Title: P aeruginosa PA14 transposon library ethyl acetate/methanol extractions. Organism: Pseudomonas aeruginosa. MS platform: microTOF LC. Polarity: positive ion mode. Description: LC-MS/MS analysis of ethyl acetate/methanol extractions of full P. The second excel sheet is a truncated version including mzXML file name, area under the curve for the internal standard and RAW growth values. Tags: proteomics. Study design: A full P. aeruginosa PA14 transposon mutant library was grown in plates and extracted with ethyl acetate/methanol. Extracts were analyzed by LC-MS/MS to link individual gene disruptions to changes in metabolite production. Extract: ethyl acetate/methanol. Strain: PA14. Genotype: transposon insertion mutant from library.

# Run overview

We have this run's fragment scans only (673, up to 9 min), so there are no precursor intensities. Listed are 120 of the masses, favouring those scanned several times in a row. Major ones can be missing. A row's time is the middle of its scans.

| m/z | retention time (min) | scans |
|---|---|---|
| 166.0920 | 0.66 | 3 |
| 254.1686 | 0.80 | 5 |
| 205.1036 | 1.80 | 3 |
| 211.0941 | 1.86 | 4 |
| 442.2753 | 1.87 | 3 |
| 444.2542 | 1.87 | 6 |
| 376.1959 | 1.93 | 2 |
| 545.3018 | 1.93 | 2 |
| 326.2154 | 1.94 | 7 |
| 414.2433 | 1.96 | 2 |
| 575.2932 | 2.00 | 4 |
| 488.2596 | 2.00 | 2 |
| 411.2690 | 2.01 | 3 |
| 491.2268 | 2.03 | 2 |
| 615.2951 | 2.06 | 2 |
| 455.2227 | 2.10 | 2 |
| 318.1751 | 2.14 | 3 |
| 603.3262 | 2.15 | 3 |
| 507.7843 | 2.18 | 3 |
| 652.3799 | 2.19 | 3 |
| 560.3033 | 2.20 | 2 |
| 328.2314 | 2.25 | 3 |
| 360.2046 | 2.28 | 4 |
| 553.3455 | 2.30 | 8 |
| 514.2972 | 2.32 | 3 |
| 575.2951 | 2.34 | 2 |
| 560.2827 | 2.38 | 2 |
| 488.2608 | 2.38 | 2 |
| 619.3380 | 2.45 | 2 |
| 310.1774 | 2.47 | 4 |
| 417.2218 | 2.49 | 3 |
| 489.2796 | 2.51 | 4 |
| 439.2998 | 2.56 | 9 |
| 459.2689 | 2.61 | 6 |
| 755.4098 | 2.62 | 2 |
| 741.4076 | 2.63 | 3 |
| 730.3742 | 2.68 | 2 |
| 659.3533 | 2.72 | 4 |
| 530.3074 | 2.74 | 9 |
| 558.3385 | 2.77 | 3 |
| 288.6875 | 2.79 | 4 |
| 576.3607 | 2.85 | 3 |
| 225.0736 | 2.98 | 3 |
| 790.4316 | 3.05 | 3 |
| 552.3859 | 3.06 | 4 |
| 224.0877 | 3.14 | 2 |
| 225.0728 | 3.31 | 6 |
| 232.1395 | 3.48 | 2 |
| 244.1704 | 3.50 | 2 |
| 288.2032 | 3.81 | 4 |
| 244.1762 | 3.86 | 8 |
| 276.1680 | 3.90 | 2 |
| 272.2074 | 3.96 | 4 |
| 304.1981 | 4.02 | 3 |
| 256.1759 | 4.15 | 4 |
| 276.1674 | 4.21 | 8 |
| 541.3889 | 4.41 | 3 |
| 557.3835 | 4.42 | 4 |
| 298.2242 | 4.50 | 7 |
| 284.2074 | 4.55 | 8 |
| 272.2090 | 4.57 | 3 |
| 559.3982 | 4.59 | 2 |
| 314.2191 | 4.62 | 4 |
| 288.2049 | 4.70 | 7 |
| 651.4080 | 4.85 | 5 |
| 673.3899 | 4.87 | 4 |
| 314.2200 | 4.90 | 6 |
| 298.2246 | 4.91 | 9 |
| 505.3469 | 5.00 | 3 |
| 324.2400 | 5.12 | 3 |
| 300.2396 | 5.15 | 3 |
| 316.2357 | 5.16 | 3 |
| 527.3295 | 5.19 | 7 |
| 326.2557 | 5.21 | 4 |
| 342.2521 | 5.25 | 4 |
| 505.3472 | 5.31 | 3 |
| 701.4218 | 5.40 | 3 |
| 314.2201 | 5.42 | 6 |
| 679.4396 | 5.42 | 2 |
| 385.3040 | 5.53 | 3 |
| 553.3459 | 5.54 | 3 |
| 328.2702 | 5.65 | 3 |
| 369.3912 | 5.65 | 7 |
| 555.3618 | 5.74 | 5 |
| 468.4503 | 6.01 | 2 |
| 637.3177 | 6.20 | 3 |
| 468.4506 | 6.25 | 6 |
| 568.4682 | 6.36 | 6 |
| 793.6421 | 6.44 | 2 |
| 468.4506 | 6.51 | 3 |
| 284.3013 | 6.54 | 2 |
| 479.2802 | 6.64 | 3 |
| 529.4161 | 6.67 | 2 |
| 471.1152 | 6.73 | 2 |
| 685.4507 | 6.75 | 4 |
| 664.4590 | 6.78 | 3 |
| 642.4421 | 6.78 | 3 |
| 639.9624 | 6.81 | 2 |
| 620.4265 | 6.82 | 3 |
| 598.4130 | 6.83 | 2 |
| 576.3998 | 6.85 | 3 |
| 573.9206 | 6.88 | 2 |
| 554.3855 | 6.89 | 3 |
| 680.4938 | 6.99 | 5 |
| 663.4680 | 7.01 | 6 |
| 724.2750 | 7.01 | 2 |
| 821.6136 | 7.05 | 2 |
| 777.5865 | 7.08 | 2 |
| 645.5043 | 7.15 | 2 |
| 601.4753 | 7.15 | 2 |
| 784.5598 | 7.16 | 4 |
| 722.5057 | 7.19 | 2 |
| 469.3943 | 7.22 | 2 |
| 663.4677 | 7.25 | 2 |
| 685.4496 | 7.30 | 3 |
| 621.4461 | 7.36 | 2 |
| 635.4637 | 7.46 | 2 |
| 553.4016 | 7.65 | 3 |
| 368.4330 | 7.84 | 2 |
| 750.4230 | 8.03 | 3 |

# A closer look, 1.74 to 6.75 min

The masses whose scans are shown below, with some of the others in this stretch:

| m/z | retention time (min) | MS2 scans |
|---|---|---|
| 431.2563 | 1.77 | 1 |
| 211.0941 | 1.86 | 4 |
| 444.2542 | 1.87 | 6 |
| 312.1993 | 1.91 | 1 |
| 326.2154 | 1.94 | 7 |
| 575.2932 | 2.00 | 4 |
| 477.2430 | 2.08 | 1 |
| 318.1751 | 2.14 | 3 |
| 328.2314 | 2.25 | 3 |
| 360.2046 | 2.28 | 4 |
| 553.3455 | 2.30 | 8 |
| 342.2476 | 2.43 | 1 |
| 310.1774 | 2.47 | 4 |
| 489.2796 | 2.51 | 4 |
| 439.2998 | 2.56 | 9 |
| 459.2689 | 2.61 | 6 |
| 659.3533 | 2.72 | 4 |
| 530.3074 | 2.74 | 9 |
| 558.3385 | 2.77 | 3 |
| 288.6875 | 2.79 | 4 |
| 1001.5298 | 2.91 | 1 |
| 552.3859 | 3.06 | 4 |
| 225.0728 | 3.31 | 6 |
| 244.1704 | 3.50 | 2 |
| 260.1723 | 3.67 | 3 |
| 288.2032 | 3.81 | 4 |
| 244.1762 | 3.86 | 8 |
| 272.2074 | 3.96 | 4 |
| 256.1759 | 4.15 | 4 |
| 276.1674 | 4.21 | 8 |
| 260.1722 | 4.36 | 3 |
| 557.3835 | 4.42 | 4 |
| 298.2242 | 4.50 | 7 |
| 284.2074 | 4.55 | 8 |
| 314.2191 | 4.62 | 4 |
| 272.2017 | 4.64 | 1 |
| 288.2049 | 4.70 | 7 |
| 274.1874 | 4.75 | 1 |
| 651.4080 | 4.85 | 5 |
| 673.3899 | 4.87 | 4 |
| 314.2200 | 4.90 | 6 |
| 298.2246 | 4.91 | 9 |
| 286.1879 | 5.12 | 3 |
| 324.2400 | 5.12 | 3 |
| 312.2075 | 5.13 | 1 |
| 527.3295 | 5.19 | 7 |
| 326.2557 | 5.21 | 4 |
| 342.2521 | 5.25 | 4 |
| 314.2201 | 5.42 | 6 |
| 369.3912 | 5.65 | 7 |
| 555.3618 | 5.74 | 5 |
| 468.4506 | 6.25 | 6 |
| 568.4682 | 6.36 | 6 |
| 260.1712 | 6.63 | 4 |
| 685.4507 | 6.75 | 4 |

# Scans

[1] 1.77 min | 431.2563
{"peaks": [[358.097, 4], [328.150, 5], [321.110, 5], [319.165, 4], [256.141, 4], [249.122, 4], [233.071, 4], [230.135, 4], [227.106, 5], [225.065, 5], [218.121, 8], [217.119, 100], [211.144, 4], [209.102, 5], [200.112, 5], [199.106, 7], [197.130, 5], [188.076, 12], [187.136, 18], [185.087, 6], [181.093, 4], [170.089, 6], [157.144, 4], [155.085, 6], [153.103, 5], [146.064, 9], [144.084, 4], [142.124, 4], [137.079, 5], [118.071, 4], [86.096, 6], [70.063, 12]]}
Ion formula probably C24H35N2O5+. This scan alone may not settle the call. Confidence 0.76.
Peaks:
  70.063 C4H8N+
  86.096 C5H12N+
  142.124 C8H16NO+
  153.103 C8H13N2O+
  155.085 C12H11+
  197.130 C10H17N2O2+
  199.106 C9H15N2O3+
  211.144 C11H19N2O2+
  217.119 C9H17N2O4+
  225.065 C13H9N2O2+
  227.106 C15H15O2+
  249.122 C13H17N2O3+ (C11H18O2 lost)

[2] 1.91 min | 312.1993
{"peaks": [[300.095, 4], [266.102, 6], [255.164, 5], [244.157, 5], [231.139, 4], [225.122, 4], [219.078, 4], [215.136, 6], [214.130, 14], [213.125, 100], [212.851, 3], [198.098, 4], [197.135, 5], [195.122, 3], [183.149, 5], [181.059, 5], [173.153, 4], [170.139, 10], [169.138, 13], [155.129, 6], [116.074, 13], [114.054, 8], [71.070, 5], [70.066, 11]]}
Ion formula probably C20H26NO2+. This scan alone may not settle the call. Confidence 0.67.
Peaks:
  70.066 C4H8N+
  114.054 C5H8NO2+ (C15H18 lost)
  173.153 C10H21O2+ (C10H5N lost)
  197.135 C15H17+ (C5H9NO2 lost)
  213.125 C15H17O+ (C5H9NO lost)

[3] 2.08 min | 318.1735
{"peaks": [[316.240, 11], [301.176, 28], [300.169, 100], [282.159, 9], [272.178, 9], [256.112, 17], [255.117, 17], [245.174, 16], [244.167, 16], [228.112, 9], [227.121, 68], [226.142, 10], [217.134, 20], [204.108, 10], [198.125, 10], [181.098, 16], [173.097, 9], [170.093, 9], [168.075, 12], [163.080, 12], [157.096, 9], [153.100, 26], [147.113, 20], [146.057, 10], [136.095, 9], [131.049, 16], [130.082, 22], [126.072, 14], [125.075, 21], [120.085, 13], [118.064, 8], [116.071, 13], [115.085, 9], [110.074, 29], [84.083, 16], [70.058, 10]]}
Ion formula probably C18H24NO4+. This scan alone may not settle the call. Some main peaks are unassigned, so the spectrum may be mixed.

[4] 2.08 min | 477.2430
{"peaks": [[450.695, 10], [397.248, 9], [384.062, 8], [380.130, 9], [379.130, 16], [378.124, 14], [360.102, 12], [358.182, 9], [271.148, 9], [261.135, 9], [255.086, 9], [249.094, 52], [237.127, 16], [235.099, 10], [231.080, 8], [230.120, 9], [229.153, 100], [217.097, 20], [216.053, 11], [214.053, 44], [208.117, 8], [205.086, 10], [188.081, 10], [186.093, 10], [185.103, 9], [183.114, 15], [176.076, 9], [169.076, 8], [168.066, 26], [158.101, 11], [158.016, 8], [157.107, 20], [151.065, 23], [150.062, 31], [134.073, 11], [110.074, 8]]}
Ion C20H37N4O7S+, likely [M+H]+ of C20H36N4O7S; structure open. This scan alone may not settle the call. Confidence 0.70.
Peaks:
  157.107 C6H13N4O+
  158.101 C8H16NS+
  168.066 C8H10NO3+
  176.076 C7H14NO2S+
  183.114 C9H15N2O2+
  185.103 C7H13N4O2+
  188.081 C10H10N3O+
  205.086 C12H13O3+
  214.053 C9H12NO3S+
  217.097 C12H13N2O2+
  229.153 C11H21N2O3+
  358.182 C16H28N3O4S+ (C4H9NO3 lost)
  379.130 C13H23N4O7S+ (C7H14 lost)

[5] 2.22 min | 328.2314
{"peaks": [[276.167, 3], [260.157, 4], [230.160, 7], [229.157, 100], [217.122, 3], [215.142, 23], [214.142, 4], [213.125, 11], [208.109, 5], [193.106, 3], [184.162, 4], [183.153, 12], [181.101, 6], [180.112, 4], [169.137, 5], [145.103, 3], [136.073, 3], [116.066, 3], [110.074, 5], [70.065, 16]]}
Ion formula probably C14H34NO7+. The call may need more than this one scan. Some main peaks are unassigned, so the spectrum may be mixed.

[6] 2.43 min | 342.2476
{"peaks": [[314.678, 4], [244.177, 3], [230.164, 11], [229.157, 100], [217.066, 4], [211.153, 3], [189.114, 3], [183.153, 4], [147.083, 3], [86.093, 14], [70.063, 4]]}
Ion formula probably C22H32NO2+. This scan alone may not settle the call. Confidence 0.70.
Peaks:
  70.063 C4H8N+
  229.157 C16H21O+ (C6H11NO lost)

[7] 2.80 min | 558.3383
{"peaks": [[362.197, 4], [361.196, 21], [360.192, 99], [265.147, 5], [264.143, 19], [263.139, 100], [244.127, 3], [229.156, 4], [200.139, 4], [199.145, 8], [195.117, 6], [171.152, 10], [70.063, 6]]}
Ion formula probably C28H44N7O5+. Another ion of the same compound would help confirm this. Confidence 0.63.
Peaks:
  70.063 C4H8N+
  195.117 C15H15+
  199.145 C10H19N2O2+
  263.139 C14H19N2O3+
  360.192 C19H26N3O4+ (C9H18N4O lost)

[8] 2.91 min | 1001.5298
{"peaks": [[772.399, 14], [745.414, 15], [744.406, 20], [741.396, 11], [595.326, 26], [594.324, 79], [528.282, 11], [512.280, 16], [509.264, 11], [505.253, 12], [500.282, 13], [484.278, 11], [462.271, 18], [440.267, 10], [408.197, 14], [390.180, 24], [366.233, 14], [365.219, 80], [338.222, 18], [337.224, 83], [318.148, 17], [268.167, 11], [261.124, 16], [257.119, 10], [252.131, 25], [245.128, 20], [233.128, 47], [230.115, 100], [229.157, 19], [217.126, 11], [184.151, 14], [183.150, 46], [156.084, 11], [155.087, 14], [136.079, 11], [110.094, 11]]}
Ion formula probably C47H73N10O14+. The call may need more than this one scan. Confidence 0.53.
Chance of each structure for C47H72N10O14 [M+H]+:
  CC(C)CC(NC(=O)C(NC(=O)C1CCCN1C(=O)C(CCC(=O)O)NC(=O)C(CCC(N)=O)NC(=O)C(N)Cc1ccc(O)cc1)C(C)C)C(=O)NCC(=O)N1CCCC1C(=O)NC(C(=O)O)C(C)C, p=19%
  none of these, p=81%
Peaks:
  155.087 C12H11+
  183.150 C10H19N2O+

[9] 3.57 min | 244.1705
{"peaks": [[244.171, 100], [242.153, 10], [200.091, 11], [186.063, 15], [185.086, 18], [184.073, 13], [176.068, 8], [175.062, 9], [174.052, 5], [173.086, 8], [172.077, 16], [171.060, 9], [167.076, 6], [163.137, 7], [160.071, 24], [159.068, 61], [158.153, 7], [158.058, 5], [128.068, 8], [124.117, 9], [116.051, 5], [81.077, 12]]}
Ion C16H22NO+, likely [M+H]+ of C16H21NO; structure open.

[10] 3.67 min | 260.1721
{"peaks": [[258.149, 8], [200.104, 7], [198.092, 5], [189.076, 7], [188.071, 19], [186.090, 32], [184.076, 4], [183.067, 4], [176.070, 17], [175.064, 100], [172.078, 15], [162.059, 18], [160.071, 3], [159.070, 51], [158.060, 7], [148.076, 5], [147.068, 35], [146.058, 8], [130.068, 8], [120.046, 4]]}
Reads as calcium adduct ion (CaC15H26N+). Confidence 0.82.

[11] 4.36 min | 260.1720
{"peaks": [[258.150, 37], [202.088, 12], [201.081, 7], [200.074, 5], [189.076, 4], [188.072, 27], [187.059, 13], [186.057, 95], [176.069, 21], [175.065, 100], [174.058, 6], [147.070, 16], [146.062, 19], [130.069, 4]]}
Reads as calcium adduct ion (CaC15H26N+). This scan alone may not settle the call. Confidence 0.62.

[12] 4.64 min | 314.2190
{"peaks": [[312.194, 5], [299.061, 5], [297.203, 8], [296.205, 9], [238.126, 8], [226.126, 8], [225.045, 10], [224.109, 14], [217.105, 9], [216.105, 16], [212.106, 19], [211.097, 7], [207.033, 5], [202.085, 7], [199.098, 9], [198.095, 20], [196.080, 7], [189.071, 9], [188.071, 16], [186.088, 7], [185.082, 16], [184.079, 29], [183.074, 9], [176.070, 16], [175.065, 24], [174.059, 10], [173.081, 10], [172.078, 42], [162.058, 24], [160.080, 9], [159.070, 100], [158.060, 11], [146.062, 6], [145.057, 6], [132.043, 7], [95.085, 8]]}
Reads as calcium adduct ion (CaC17H33NNa+). Confidence 0.66.

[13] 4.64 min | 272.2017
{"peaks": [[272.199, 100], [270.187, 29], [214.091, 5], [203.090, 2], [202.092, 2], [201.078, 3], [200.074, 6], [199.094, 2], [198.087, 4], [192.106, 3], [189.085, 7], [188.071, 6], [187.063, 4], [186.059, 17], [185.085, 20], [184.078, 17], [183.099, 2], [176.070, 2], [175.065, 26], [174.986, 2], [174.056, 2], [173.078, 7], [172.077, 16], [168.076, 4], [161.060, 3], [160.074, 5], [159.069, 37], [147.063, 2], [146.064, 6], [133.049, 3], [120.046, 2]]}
Ion C18H26NO+, likely [M+H]+ of C18H25NO; structure open.

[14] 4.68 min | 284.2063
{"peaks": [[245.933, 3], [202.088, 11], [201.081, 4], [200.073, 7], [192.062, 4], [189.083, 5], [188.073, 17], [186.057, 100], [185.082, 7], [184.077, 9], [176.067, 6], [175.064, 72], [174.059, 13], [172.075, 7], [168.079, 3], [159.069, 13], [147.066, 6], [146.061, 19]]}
Reads as calcium adduct ion (CaC15H32O2+). This scan alone may not settle the call. Confidence 0.76.

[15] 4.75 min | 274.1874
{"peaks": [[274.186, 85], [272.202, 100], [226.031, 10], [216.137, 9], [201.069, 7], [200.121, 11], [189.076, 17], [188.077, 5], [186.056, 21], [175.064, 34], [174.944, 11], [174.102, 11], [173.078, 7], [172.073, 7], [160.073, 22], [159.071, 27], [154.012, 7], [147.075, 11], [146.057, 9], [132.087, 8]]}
Reads as calcium adduct ion (CaC16H28N+). This scan alone may not settle the call. Confidence 0.65.

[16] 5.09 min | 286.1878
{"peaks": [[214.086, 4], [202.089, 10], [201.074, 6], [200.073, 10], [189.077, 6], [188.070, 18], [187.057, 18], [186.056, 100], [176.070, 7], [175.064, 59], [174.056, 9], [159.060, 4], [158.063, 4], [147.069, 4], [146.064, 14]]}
Reads as calcium adduct ion (CaC17H28N+). This scan alone may not settle the call. Confidence 0.60.

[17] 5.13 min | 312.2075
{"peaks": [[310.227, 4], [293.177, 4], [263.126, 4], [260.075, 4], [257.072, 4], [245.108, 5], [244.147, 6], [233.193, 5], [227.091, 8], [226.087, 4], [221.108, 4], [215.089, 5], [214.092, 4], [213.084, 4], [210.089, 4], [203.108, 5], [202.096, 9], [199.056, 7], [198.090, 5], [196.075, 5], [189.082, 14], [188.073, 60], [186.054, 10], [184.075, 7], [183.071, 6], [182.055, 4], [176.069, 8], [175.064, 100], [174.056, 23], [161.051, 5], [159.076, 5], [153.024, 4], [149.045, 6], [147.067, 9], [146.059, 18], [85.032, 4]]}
Reads as calcium adduct ion (CaC13H33N2O2Na+). Confidence 0.59.

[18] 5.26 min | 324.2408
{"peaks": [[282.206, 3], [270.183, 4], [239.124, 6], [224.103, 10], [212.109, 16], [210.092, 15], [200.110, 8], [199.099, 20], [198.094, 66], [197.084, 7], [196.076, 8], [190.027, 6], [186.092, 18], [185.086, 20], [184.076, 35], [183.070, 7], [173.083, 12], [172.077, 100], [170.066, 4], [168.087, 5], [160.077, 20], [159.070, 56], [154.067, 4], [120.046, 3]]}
Reads as calcium adduct ion (CaC17H36N2O+). Confidence 0.70.

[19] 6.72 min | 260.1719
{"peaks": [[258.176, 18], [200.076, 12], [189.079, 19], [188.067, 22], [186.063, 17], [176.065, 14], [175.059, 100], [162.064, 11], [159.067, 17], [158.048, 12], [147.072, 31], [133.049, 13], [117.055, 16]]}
Reads as calcium adduct ion (CaC15H26N+). This scan alone may not settle the call. Confidence 0.63.

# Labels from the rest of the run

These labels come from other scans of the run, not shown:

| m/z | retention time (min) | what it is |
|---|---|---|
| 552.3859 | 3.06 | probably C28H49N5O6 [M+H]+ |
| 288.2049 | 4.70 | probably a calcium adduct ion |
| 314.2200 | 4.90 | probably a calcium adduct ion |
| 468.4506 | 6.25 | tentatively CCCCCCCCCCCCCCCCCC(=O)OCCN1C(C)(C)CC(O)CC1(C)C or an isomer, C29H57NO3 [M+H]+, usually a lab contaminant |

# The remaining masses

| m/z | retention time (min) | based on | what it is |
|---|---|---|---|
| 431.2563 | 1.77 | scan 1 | tentatively C24H35N2O5+ |
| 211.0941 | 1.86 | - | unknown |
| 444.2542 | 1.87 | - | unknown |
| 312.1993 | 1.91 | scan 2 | tentatively C20H26NO2+ |
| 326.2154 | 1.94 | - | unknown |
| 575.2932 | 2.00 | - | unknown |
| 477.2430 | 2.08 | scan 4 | probably C20H36N4O7S [M+H]+ |
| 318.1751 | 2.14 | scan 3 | tentatively C18H24NO4+ (the spectrum may be mixed) |
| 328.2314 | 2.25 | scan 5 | tentatively C14H34NO7+ (the spectrum may be mixed) |
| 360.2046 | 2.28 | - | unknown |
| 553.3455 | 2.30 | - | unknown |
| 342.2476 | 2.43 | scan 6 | tentatively C22H32NO2+ |
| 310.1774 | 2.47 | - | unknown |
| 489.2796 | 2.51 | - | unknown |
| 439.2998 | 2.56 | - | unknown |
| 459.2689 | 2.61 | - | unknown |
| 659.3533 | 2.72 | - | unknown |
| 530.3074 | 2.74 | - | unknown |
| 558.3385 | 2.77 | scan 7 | tentatively C28H44N7O5+ |
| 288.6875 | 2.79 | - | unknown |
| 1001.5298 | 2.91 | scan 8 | tentatively C47H73N10O14+ |
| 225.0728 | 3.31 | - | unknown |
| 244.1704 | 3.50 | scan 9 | probably C16H21NO [M+H]+ |
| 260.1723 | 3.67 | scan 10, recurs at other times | probably a calcium adduct ion (perhaps background, or a peak's tail) |
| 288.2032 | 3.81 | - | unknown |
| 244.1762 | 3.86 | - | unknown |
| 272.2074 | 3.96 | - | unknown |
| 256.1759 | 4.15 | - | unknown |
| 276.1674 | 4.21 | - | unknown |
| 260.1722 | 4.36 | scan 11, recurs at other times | probably a calcium adduct ion (perhaps background, or a peak's tail) |
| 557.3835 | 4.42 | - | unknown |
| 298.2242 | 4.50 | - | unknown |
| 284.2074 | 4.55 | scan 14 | probably a calcium adduct ion |
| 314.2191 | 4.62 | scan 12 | probably a calcium adduct ion |
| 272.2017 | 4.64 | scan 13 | probably C18H25NO [M+H]+ |
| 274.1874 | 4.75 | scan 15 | probably a calcium adduct ion |
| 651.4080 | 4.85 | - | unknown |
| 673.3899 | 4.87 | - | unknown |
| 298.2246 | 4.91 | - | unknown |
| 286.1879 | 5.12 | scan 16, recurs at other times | probably a calcium adduct ion (perhaps background, or a peak's tail) |
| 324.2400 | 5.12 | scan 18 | probably a calcium adduct ion |
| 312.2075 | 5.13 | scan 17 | probably a calcium adduct ion |
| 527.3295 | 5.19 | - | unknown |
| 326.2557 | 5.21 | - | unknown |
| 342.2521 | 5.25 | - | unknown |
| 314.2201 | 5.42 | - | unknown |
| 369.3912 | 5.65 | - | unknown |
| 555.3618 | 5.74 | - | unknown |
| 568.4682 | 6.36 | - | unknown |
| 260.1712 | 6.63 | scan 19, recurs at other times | probably a calcium adduct ion (perhaps background, or a peak's tail) |
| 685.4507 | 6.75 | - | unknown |